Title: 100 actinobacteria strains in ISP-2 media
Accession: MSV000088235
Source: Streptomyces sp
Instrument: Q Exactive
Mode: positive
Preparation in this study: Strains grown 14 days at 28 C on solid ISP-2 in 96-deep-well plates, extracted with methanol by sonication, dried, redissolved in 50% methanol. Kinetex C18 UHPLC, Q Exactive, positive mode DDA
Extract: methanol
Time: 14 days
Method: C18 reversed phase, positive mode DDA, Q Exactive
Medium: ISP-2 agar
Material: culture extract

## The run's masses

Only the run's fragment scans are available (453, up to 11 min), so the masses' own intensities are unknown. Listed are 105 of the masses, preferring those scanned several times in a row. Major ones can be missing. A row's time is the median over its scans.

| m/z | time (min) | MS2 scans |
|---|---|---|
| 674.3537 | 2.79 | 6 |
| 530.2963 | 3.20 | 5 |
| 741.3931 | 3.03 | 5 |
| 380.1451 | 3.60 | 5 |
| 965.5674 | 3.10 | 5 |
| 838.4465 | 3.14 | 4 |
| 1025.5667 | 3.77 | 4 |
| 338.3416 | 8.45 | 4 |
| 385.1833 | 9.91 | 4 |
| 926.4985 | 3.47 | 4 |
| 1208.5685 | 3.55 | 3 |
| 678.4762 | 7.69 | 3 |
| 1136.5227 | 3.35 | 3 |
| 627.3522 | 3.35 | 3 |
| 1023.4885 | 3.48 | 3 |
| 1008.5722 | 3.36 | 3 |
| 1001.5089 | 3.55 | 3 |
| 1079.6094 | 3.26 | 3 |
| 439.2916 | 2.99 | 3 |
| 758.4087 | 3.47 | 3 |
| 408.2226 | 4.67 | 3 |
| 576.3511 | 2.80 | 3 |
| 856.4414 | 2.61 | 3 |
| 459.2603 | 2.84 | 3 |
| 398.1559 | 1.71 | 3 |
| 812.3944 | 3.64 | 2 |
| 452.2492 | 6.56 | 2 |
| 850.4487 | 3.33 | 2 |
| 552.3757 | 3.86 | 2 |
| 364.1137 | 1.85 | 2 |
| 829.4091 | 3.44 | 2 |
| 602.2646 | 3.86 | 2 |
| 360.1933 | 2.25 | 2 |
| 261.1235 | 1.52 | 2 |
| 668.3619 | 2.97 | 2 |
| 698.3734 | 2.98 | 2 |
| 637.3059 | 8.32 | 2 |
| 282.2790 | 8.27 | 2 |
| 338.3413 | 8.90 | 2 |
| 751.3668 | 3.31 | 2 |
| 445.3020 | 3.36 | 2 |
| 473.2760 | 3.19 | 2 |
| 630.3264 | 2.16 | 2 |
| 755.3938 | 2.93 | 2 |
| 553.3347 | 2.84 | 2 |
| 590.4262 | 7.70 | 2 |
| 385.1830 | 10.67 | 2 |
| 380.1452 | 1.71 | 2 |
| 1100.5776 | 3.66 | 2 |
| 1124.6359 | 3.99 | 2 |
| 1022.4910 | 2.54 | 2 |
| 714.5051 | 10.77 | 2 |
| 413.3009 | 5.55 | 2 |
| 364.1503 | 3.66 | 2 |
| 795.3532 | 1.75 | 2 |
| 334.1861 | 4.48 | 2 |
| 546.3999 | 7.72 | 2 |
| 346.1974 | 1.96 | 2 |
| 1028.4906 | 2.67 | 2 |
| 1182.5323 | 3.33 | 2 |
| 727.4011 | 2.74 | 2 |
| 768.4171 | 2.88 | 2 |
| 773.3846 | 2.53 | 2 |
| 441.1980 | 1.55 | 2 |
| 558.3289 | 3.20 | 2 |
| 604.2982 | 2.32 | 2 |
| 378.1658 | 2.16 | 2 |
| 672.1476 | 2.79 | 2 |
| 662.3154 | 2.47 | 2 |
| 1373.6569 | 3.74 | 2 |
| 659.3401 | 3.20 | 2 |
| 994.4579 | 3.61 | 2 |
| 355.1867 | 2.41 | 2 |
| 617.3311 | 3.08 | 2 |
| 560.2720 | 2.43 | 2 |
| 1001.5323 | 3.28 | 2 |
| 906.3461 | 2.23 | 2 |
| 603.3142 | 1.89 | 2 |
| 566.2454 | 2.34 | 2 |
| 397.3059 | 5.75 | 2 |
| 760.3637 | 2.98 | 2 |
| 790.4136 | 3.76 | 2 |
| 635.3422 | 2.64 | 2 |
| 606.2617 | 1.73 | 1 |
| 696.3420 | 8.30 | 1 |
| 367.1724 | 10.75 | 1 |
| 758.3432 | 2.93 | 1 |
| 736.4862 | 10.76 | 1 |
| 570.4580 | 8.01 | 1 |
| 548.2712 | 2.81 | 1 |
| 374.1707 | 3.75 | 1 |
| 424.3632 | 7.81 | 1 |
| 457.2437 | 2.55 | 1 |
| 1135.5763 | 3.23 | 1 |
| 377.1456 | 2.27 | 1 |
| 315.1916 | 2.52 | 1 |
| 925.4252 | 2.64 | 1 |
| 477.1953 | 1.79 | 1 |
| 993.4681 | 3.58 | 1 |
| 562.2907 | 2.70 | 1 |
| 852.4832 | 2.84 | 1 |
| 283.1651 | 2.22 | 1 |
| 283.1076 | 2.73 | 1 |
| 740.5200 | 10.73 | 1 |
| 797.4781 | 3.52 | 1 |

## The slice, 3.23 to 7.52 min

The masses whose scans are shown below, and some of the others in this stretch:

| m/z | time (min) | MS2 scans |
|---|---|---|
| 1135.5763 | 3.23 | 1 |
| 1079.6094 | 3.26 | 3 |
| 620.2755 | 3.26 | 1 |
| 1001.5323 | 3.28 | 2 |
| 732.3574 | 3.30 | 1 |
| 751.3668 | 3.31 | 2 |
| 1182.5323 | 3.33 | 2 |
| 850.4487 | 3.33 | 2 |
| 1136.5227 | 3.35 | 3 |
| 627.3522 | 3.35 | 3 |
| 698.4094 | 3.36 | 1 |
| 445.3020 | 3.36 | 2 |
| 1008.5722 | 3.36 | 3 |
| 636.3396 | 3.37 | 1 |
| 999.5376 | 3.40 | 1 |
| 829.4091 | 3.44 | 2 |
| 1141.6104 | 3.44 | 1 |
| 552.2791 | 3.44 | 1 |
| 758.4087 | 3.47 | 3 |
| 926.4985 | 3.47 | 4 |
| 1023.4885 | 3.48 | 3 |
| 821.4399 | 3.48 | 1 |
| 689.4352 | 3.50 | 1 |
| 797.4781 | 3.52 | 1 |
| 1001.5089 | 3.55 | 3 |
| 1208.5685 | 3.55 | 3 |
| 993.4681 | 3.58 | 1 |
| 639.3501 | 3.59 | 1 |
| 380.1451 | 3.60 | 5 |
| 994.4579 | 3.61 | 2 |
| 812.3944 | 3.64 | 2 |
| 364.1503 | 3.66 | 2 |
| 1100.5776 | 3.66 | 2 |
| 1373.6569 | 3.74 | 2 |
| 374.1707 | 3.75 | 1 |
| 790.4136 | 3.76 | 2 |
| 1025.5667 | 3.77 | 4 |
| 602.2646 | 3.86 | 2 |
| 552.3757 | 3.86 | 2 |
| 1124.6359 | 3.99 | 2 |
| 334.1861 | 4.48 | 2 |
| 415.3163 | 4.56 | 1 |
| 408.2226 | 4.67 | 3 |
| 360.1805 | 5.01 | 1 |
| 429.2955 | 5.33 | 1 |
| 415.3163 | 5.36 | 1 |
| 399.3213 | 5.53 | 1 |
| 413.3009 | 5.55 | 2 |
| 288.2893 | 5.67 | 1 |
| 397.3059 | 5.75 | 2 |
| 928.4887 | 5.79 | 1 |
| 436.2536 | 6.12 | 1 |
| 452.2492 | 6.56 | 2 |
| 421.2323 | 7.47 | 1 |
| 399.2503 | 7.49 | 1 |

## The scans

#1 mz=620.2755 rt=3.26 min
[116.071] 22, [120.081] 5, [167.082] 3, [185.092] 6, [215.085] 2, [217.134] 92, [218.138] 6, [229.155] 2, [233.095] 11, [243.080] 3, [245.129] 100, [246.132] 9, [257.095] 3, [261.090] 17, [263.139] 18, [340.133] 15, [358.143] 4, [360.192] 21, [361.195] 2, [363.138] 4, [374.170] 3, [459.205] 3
C29H42N5O8S+; most likely C29H41N5O8S as [M+H]+. No structure assigned.
Fragment ions: m/z 116.071 C5H10NO2+; m/z 120.081 C8H10N+; m/z 185.092 C8H13N2O3+; m/z 217.134 C13H17N2O+; m/z 245.129 C14H17N2O2+; m/z 263.139 C14H19N2O3+; m/z 358.143 C15H24N3O5S+
Structure candidates for C29H41N5O8S [M+H]+, most likely first: 0.23 CSCCC(NC(=O)C(N)CCC(=O)O)C(=O)N1CCCC1C(=O)NC(Cc1ccccc1)C(=O)N1CCCC1C(=O)O (in silico); 0.77 other

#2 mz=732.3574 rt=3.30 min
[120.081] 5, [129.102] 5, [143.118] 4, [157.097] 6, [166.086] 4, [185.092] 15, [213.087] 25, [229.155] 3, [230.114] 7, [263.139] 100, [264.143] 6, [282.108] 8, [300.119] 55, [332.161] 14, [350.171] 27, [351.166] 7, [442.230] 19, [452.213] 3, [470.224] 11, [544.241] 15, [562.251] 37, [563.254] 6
C34H50N7O11+; most likely C34H49N7O11 as [M+H]+. No structure assigned.
Fragment ions: m/z 120.081 C8H10N+; m/z 157.097 C7H13N2O2+; m/z 166.086 C9H12NO2+; m/z 185.092 C8H13N2O3+; m/z 263.139 C14H19N2O3+; m/z 282.108 C12H16N3O5+; m/z 470.224 C20H32N5O8+; m/z 544.241 C26H34N5O8+; m/z 562.251 C26H36N5O9+

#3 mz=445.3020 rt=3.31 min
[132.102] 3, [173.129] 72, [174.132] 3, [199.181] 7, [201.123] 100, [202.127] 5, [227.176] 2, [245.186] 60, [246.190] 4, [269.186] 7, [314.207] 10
C21H41N4O6+; most likely C21H40N4O6 as [M+H]+. No structure assigned.
Fragment ions: m/z 173.129 C8H17N2O2+; m/z 199.181 C11H23N2O+; m/z 201.123 C9H17N2O3+; m/z 245.186 C12H25N2O3+; m/z 269.186 C14H25N2O3+; m/z 314.207 C15H28N3O4+

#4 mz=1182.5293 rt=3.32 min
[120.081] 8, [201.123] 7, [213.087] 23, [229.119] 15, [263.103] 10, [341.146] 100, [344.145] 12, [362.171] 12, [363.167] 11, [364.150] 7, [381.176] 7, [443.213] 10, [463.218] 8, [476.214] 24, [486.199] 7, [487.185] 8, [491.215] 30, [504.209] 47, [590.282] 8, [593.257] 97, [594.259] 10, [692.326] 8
By mass alone: 120.081 C8H10N+.

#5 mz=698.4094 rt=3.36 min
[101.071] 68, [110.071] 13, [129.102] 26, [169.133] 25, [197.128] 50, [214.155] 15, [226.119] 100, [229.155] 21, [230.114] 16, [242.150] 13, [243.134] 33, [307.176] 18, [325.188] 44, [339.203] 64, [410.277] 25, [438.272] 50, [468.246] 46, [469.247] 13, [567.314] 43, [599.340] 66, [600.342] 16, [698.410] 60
C32H56N7O10+; most likely C32H55N7O10 as [M+H]+. No structure assigned. Likely class: Carboxylic acids and derivatives.
Fragment ions: m/z 101.071 C4H9N2O+; m/z 110.071 C5H8N3+; m/z 169.133 C9H17N2O+; m/z 197.128 C10H17N2O2+; m/z 214.155 C10H20N3O2+; m/z 226.119 C10H16N3O3+; m/z 229.155 C11H21N2O3+; m/z 230.114 C9H16N3O4+; m/z 242.150 C11H20N3O3+; m/z 325.188 C15H25N4O4+; m/z 468.246 C21H34N5O7+; m/z 599.340 C27H47N6O9+; m/z 698.410 C32H56N7O10+ precursor

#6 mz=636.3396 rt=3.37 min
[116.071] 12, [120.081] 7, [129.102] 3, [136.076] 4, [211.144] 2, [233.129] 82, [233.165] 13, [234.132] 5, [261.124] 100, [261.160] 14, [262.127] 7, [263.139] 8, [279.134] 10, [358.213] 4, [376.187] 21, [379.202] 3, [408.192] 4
C34H46N5O7+; most likely C34H45N5O7 as [M+H]+. No structure assigned.
Fragment ions: m/z 116.071 C5H10NO2+; m/z 120.081 C8H10N+; m/z 136.076 C8H10NO+; m/z 233.129 C13H17N2O2+; m/z 233.165 C14H21N2O+; m/z 261.124 C14H17N2O3+; m/z 261.160 C15H21N2O2+; m/z 263.139 C14H19N2O3+; m/z 279.134 C14H19N2O4+; m/z 358.213 C20H28N3O3+; m/z 376.187 C19H26N3O5+
Structure candidates for C34H45N5O7 [M+H]+, most likely first: 0.07 CCC(C)C(NC(=O)C(N)Cc1ccccc1)C(=O)N1CCCC1C(=O)NC(Cc1ccc(O)cc1)C(=O)N1CCCC1C(=O)O (in silico); 0.05 CC(C)CC(NC(=O)C(N)Cc1ccccc1)C(=O)N1CCCC1C(=O)NC(Cc1ccc(O)cc1)C(=O)N1CCCC1C(=O)O (in silico); 0.88 other

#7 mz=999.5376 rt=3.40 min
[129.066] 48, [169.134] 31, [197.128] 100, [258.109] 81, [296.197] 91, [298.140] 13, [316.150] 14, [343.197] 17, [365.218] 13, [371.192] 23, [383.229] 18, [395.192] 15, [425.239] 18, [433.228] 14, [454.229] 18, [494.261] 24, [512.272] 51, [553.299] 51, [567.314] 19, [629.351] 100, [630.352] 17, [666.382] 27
By mass alone: 169.134 C9H17N2O+, 129.066 C5H9N2O2+.

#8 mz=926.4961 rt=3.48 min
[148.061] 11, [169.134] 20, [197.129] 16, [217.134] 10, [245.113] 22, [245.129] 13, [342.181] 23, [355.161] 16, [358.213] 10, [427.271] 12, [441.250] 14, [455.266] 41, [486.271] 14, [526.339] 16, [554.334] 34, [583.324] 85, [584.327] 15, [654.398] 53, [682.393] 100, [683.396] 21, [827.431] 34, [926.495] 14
Tentatively CCC(C)C(NC(=O)C(Cc1ccccc1)NC(=O)C1CCCN1C(=O)C1CCCN1C(=O)C(N)C(C)C)C(=O)NC(CCC(N)=O)C(=O)N1CCCC1C(=O)NC(CCC(=O)O)C(=O)O or a related isomer (C45H67N9O12, [M+H]+).
Fragment ions: m/z 148.061 C5H10NO4+; m/z 169.134 C9H17N2O+; m/z 197.129 C10H17N2O2+; m/z 217.134 C13H17N2O+; m/z 245.129 C14H17N2O2+; m/z 342.181 C19H24N3O3+; m/z 358.213 C20H28N3O3+; m/z 827.431 C40H59N8O11+; m/z 926.495 C45H68N9O12+ precursor

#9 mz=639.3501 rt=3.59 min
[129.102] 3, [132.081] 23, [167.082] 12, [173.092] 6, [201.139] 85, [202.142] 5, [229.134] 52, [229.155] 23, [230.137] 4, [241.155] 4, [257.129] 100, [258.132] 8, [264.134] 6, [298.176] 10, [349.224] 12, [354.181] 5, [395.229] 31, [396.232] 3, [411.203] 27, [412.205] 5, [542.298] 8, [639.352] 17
C33H47N6O7+; most likely C33H46N6O7 as [M+H]+. No structure assigned.
Fragment ions: m/z 132.081 C9H10N+; m/z 167.082 C8H11N2O2+; m/z 173.092 C7H13N2O3+; m/z 201.139 C13H17N2+; m/z 229.134 C14H17N2O+; m/z 229.155 C11H21N2O3+; m/z 257.129 C15H17N2O2+; m/z 264.134 C13H18N3O3+; m/z 298.176 C14H24N3O4+; m/z 354.181 C20H24N3O3+; m/z 395.229 C19H31N4O5+; m/z 411.203 C22H27N4O4+; m/z 542.298 C28H40N5O6+; m/z 639.352 C33H47N6O7+ precursor

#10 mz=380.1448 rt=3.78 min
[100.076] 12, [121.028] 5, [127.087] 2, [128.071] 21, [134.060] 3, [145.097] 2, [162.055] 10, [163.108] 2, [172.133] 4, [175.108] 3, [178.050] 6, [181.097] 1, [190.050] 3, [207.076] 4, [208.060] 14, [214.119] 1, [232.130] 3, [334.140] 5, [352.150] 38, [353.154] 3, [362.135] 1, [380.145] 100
C17H22N3O7+; most likely C17H21N3O7 as [M+H]+. No structure assigned.
Fragment ions: m/z 100.076 C5H10NO+; m/z 121.028 C7H5O2+; m/z 127.087 C6H11N2O+; m/z 128.071 C6H10NO2+; m/z 134.060 C8H8NO+; m/z 145.097 C6H13N2O2+; m/z 162.055 C9H8NO2+; m/z 163.108 C6H15N2O3+; m/z 172.133 C9H18NO2+; m/z 175.108 C7H15N2O3+; m/z 178.050 C9H8NO3+; m/z 190.050 C10H8NO3+; m/z 207.076 C10H11N2O3+; m/z 208.060 C10H10NO4+; m/z 232.130 C9H18N3O4+; m/z 334.140 C16H20N3O5+; m/z 352.150 C16H22N3O6+; m/z 380.145 C17H22N3O7+ precursor
Structure candidates for C17H21N3O7 [M+H]+, most likely first: 0.10 O=CN(O)CCCCC(NC(=O)C1COC(c2ccccc2O)=N1)C(=O)O (in silico); 0.90 other

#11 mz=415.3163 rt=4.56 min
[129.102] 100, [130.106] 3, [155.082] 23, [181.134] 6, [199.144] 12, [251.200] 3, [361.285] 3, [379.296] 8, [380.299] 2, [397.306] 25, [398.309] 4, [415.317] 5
Best ion formula, uncertain: C22H43N2O5+.
Fragment ions: m/z 155.082 C7H11N2O2+; m/z 181.134 C10H17N2O+; m/z 199.144 C10H19N2O2+; m/z 379.296 C22H39N2O3+; m/z 397.306 C22H41N2O4+; m/z 415.317 C22H43N2O5+ precursor
Structure candidates for C22H42N2O5 [M+H]+, most likely first: 0.15 CCCCCCCCCCC(CC(=O)NC(CCCCN)C(=O)OCC)C(=O)O; 0.04 NCCCCC(NC(=O)CCCCCCCCCCCCCCC(=O)O)C(=O)O (in silico); 0.03 NCCCCC(NC(=O)CCCCCCCCC(=O)CCCCCCO)C(=O)O (in silico); 0.78 other

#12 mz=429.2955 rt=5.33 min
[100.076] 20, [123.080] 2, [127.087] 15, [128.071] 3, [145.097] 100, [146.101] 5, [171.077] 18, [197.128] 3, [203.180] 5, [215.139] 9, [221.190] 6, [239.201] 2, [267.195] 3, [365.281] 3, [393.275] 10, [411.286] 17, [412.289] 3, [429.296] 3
C22H41N2O6+; most likely C22H40N2O6 as [M+H]+. No structure assigned. Likely class: Carboxylic acids and derivatives.
Fragment ions: m/z 100.076 C5H10NO+; m/z 127.087 C6H11N2O+; m/z 145.097 C6H13N2O2+; m/z 171.077 C7H11N2O3+; m/z 203.180 C15H23+; m/z 215.139 C10H19N2O3+; m/z 221.190 C15H25O+; m/z 393.275 C22H37N2O4+; m/z 411.286 C22H39N2O5+; m/z 429.296 C22H41N2O6+ precursor

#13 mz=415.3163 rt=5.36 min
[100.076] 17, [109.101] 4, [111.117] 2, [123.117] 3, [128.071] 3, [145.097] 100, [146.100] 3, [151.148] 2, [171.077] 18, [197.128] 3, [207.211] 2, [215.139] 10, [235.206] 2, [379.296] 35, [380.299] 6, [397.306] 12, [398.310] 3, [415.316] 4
C22H43N2O5+; most likely C22H42N2O5 as [M+H]+. No structure assigned. Likely class: Carboxylic acids and derivatives.
Fragment ions: m/z 100.076 C5H10NO+; m/z 109.101 C8H13+; m/z 145.097 C6H13N2O2+; m/z 171.077 C7H11N2O3+; m/z 215.139 C10H19N2O3+; m/z 379.296 C22H39N2O3+; m/z 397.306 C22H41N2O4+; m/z 415.316 C22H43N2O5+ precursor

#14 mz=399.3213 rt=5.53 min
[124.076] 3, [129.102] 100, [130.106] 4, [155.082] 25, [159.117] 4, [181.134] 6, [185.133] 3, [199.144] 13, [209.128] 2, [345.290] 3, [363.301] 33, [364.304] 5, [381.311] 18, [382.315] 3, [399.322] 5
C22H43N2O4+; most likely C22H42N2O4 as [M+H]+. No structure assigned.
Fragment ions: m/z 155.082 C7H11N2O2+; m/z 181.134 C10H17N2O+; m/z 199.144 C10H19N2O2+; m/z 363.301 C22H39N2O2+; m/z 381.311 C22H41N2O3+; m/z 399.322 C22H43N2O4+ precursor
Structure candidates for C22H42N2O4 [M+H]+, most likely first: 0.27 2,6-bis(octanoylamino)hexanoic acid, CCCCCCCC(=O)NCCCCC(NC(=O)CCCCCCC)C(=O)O; 0.07 2-(butanoylamino)-6-(dodecanoylamino)hexanoic acid, CCCCCCCCCCCC(=O)NCCCCC(NC(=O)CCC)C(=O)O; 0.66 other

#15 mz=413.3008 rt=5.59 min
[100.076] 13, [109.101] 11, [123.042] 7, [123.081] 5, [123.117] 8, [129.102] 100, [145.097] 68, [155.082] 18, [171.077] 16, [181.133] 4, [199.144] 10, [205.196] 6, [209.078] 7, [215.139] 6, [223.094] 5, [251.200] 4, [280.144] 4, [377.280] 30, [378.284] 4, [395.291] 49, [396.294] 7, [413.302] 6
C22H41N2O5+; most likely C22H40N2O5 as [M+H]+. No structure assigned.
Fragment ions: m/z 100.076 C5H10NO+; m/z 109.101 C8H13+; m/z 123.081 C8H11O+; m/z 123.117 C9H15+; m/z 145.097 C6H13N2O2+; m/z 155.082 C7H11N2O2+; m/z 171.077 C7H11N2O3+; m/z 199.144 C10H19N2O2+; m/z 205.196 C15H25+; m/z 215.139 C10H19N2O3+; m/z 251.200 C16H27O2+; m/z 377.280 C22H37N2O3+; m/z 395.291 C22H39N2O4+; m/z 413.302 C22H41N2O5+ precursor

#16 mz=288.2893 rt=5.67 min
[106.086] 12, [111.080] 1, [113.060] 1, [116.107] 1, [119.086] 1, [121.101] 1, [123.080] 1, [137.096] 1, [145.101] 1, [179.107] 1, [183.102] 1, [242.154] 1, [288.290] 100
Ion formula C17H38NO2+; adduct and structure open. Likely class: Fatty Acyls.
Fragment ions: m/z 111.080 C7H11O+; m/z 121.101 C9H13+; m/z 288.290 C17H38NO2+ precursor

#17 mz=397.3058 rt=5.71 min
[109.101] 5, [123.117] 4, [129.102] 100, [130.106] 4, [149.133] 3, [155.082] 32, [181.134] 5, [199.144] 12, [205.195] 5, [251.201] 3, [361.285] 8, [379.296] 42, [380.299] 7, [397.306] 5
C22H41N2O4+; most likely C22H40N2O4 as [M+H]+. No structure assigned. Likely class: Carboxylic acids and derivatives.
Fragment ions: m/z 109.101 C8H13+; m/z 123.117 C9H15+; m/z 155.082 C7H11N2O2+; m/z 181.134 C10H17N2O+; m/z 199.144 C10H19N2O2+; m/z 205.195 C15H25+; m/z 361.285 C22H37N2O2+; m/z 379.296 C22H39N2O3+; m/z 397.306 C22H41N2O4+ precursor

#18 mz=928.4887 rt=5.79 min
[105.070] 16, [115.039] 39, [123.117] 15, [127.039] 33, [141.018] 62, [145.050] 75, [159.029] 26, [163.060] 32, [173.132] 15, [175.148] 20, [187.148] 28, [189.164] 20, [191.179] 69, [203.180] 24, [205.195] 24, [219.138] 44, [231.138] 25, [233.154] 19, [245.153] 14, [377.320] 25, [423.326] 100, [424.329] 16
C46H74NO18+; most likely C46H70O18 as [M+NH4]+. No structure assigned.
Fragment ions: m/z 105.070 C8H9+; m/z 115.039 C5H7O3+; m/z 123.117 C9H15+; m/z 127.039 C6H7O3+; m/z 141.018 C6H5O4+; m/z 145.050 C6H9O4+; m/z 159.029 C6H7O5+; m/z 163.060 C6H11O5+; m/z 173.132 C13H17+; m/z 175.148 C13H19+; m/z 187.148 C14H19+; m/z 189.164 C14H21+; m/z 191.179 C14H23+; m/z 203.180 C15H23+; m/z 205.195 C15H25+; m/z 219.138 C14H19O2+; m/z 231.138 C15H19O2+; m/z 233.154 C15H21O2+; m/z 245.153 C16H21O2+; m/z 377.320 C28H41+; m/z 423.326 C29H43O2+

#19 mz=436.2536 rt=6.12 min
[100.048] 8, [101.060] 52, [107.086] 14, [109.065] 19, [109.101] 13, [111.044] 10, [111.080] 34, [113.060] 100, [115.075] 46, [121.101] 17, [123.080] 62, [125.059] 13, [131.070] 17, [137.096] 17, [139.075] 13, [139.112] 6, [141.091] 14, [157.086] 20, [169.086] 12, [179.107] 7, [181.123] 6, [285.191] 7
C20H38NO9+; most likely C20H34O9 as [M+NH4]+. No structure assigned.
Fragment ions: m/z 101.060 C5H9O2+; m/z 107.086 C8H11+; m/z 109.065 C7H9O+; m/z 109.101 C8H13+; m/z 111.044 C6H7O2+; m/z 111.080 C7H11O+; m/z 113.060 C6H9O2+; m/z 115.075 C6H11O2+; m/z 121.101 C9H13+; m/z 123.080 C8H11O+; m/z 125.059 C7H9O2+; m/z 131.070 C6H11O3+; m/z 137.096 C9H13O+; m/z 139.075 C8H11O2+; m/z 139.112 C9H15O+; m/z 141.091 C8H13O2+; m/z 157.086 C8H13O3+; m/z 169.086 C9H13O3+; m/z 179.107 C11H15O2+; m/z 181.123 C11H17O2+

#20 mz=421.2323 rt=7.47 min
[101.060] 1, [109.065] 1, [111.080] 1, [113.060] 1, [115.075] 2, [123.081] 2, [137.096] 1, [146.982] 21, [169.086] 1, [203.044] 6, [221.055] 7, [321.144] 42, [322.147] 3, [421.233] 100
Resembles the [M+Na]+ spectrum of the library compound (CCCCOCCOP(=O)(OCCOCCCC)OCCOCCC(C)O, m/z 437.2275); the precursor differs by -O. That gives C18H39O7P ([M+Na]+). The formula is firmer than the structure.
Fragment ions: m/z 123.081 C8H11O+; m/z 146.982 C2H5NaO4P+; m/z 203.044 C6H13NaO4P+; m/z 221.055 C6H15NaO5P+; m/z 321.144 C12H27NaO6P+; m/z 421.233 C18H39NaO7P+ precursor

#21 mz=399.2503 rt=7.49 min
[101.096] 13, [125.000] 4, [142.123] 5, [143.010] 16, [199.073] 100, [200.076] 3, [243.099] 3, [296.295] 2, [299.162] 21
Elutes with scan 20, and together they fit one molecule, C18H39O7P, as [M+Na]+ there and [M+H]+ here. Putatively Tri(butoxyethyl)phosphate (C18H39O7P, [M+H]+): CCCCOCCOP(=O)(OCCOCCCC)OCCOCCCC. Class: Organic acids and derivatives / Organic phosphoric acids and derivatives.
Fragment ions: m/z 125.000 C2H6O4P+; m/z 143.010 C2H8O5P+; m/z 199.073 C6H16O5P+; m/z 243.099 C8H20O6P+; m/z 299.162 C12H28O6P+ (piece *OP(=O)(OCCOCCCC)OCCOCCCC)

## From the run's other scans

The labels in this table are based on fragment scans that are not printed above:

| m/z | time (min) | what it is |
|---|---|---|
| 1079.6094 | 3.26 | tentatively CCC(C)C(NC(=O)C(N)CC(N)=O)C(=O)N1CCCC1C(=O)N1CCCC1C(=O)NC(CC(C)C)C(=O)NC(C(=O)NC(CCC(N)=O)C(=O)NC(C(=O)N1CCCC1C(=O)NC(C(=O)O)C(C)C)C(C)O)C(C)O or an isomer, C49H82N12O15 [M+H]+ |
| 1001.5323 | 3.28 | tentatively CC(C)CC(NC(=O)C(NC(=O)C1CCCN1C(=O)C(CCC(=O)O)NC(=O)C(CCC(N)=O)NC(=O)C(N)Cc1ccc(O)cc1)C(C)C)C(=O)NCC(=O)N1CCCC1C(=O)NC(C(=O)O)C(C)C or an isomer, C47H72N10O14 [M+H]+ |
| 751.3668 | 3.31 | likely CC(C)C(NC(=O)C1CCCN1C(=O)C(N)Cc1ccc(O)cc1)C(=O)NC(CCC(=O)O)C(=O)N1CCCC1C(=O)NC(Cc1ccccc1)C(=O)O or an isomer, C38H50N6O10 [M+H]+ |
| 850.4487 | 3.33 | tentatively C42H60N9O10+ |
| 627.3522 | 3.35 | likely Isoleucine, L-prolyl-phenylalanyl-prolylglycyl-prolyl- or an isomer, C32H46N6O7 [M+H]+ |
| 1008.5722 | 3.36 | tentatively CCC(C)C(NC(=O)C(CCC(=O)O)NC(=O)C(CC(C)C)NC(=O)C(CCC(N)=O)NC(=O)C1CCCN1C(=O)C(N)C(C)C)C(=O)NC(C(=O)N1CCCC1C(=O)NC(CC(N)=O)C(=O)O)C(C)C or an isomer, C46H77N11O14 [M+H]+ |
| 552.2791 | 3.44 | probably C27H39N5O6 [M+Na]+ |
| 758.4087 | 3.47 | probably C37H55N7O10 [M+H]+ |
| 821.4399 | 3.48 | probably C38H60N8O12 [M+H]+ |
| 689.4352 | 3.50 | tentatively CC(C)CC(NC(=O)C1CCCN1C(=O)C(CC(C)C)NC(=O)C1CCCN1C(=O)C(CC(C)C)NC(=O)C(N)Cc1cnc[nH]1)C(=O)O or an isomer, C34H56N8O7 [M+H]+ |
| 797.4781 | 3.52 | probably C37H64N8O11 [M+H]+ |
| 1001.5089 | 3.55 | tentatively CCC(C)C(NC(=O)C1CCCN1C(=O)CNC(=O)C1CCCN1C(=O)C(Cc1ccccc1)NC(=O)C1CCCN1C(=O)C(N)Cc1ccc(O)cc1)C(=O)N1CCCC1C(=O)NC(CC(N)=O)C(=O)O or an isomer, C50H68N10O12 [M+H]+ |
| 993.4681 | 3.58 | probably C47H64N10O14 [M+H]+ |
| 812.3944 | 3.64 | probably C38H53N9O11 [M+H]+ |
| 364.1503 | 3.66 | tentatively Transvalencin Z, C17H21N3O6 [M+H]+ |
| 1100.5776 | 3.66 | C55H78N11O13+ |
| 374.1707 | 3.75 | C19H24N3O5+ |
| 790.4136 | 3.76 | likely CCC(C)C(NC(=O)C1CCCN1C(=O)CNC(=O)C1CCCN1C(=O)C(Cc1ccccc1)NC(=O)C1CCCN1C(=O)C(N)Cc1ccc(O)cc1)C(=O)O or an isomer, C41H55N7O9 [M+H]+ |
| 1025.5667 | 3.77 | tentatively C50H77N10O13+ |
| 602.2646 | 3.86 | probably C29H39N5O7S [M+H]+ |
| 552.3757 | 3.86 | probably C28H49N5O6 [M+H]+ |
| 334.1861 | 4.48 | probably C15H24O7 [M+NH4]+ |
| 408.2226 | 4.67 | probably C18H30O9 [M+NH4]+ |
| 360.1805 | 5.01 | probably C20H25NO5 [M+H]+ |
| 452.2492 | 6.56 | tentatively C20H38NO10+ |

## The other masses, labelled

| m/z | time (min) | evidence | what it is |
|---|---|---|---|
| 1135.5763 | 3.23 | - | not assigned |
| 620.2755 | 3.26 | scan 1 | probably C29H41N5O8S [M+H]+ |
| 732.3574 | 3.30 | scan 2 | probably C34H49N7O11 [M+H]+ |
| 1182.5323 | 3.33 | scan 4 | not assigned |
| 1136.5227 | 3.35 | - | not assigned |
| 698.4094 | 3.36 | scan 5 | probably C32H55N7O10 [M+H]+ |
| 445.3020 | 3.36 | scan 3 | probably C21H40N4O6 [M+H]+ |
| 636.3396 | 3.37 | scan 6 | probably C34H45N5O7 [M+H]+ |
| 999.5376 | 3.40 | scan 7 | not assigned |
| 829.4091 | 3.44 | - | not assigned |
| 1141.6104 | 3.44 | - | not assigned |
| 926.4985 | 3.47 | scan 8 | tentatively CCC(C)C(NC(=O)C(Cc1ccccc1)NC(=O)C1CCCN1C(=O)C1CCCN1C(=O)C(N)C(C)C)C(=O)NC(CCC(N)=O)C(=O)N1CCCC1C(=O)NC(CCC(=O)O)C(=O)O or an isomer, C45H67N9O12 [M+H]+ |
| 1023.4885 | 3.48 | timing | probably [M+Na]+ of the molecule that gives 1001.5089 (C50H68N10O12) |
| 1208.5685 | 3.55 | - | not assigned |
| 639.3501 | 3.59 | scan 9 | probably C33H46N6O7 [M+H]+ |
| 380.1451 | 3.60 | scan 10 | probably C17H21N3O7 [M+H]+ |
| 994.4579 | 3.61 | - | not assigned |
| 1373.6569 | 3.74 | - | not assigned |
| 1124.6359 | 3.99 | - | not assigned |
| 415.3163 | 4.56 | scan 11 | tentatively C22H43N2O5+ |
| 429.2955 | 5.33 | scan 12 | probably C22H40N2O6 [M+H]+ |
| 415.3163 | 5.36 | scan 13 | probably C22H42N2O5 [M+H]+ |
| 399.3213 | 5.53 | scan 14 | probably C22H42N2O4 [M+H]+ |
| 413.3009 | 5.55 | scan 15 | probably C22H40N2O5 [M+H]+ |
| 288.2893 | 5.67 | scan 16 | C17H38NO2+ |
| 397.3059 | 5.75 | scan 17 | probably C22H40N2O4 [M+H]+ |
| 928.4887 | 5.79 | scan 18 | probably C46H70O18 [M+NH4]+ |
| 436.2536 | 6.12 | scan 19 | probably C20H34O9 [M+NH4]+ |
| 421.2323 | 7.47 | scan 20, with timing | probably [M+Na]+ of the molecule that gives 399.2503 (putatively Tri(butoxyethyl)phosphate), usually a lab contaminant |
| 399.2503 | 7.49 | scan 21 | putatively Tri(butoxyethyl)phosphate, C18H39O7P [M+H]+, usually a lab contaminant |

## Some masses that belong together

- At 3.55 min, 2 masses probably come from one molecule, tentatively CCC(C)C(NC(=O)C1CCCN1C(=O)CNC(=O)C1CCCN1C(=O)C(Cc1ccccc1)NC(=O)C1CCCN1C(=O)C(N)Cc1ccc(O)cc1)C(=O)N1CCCC1C(=O)NC(CC(N)=O)C(=O)O or an isomer (C50H68N10O12): 1001.5089 [M+H]+ and 1023.4885 [M+Na]+.
- At 7.49 min, 2 masses probably come from one molecule, putatively Tri(butoxyethyl)phosphate (C18H39O7P), usually a lab contaminant: 399.2503 [M+H]+ and 421.2323 [M+Na]+.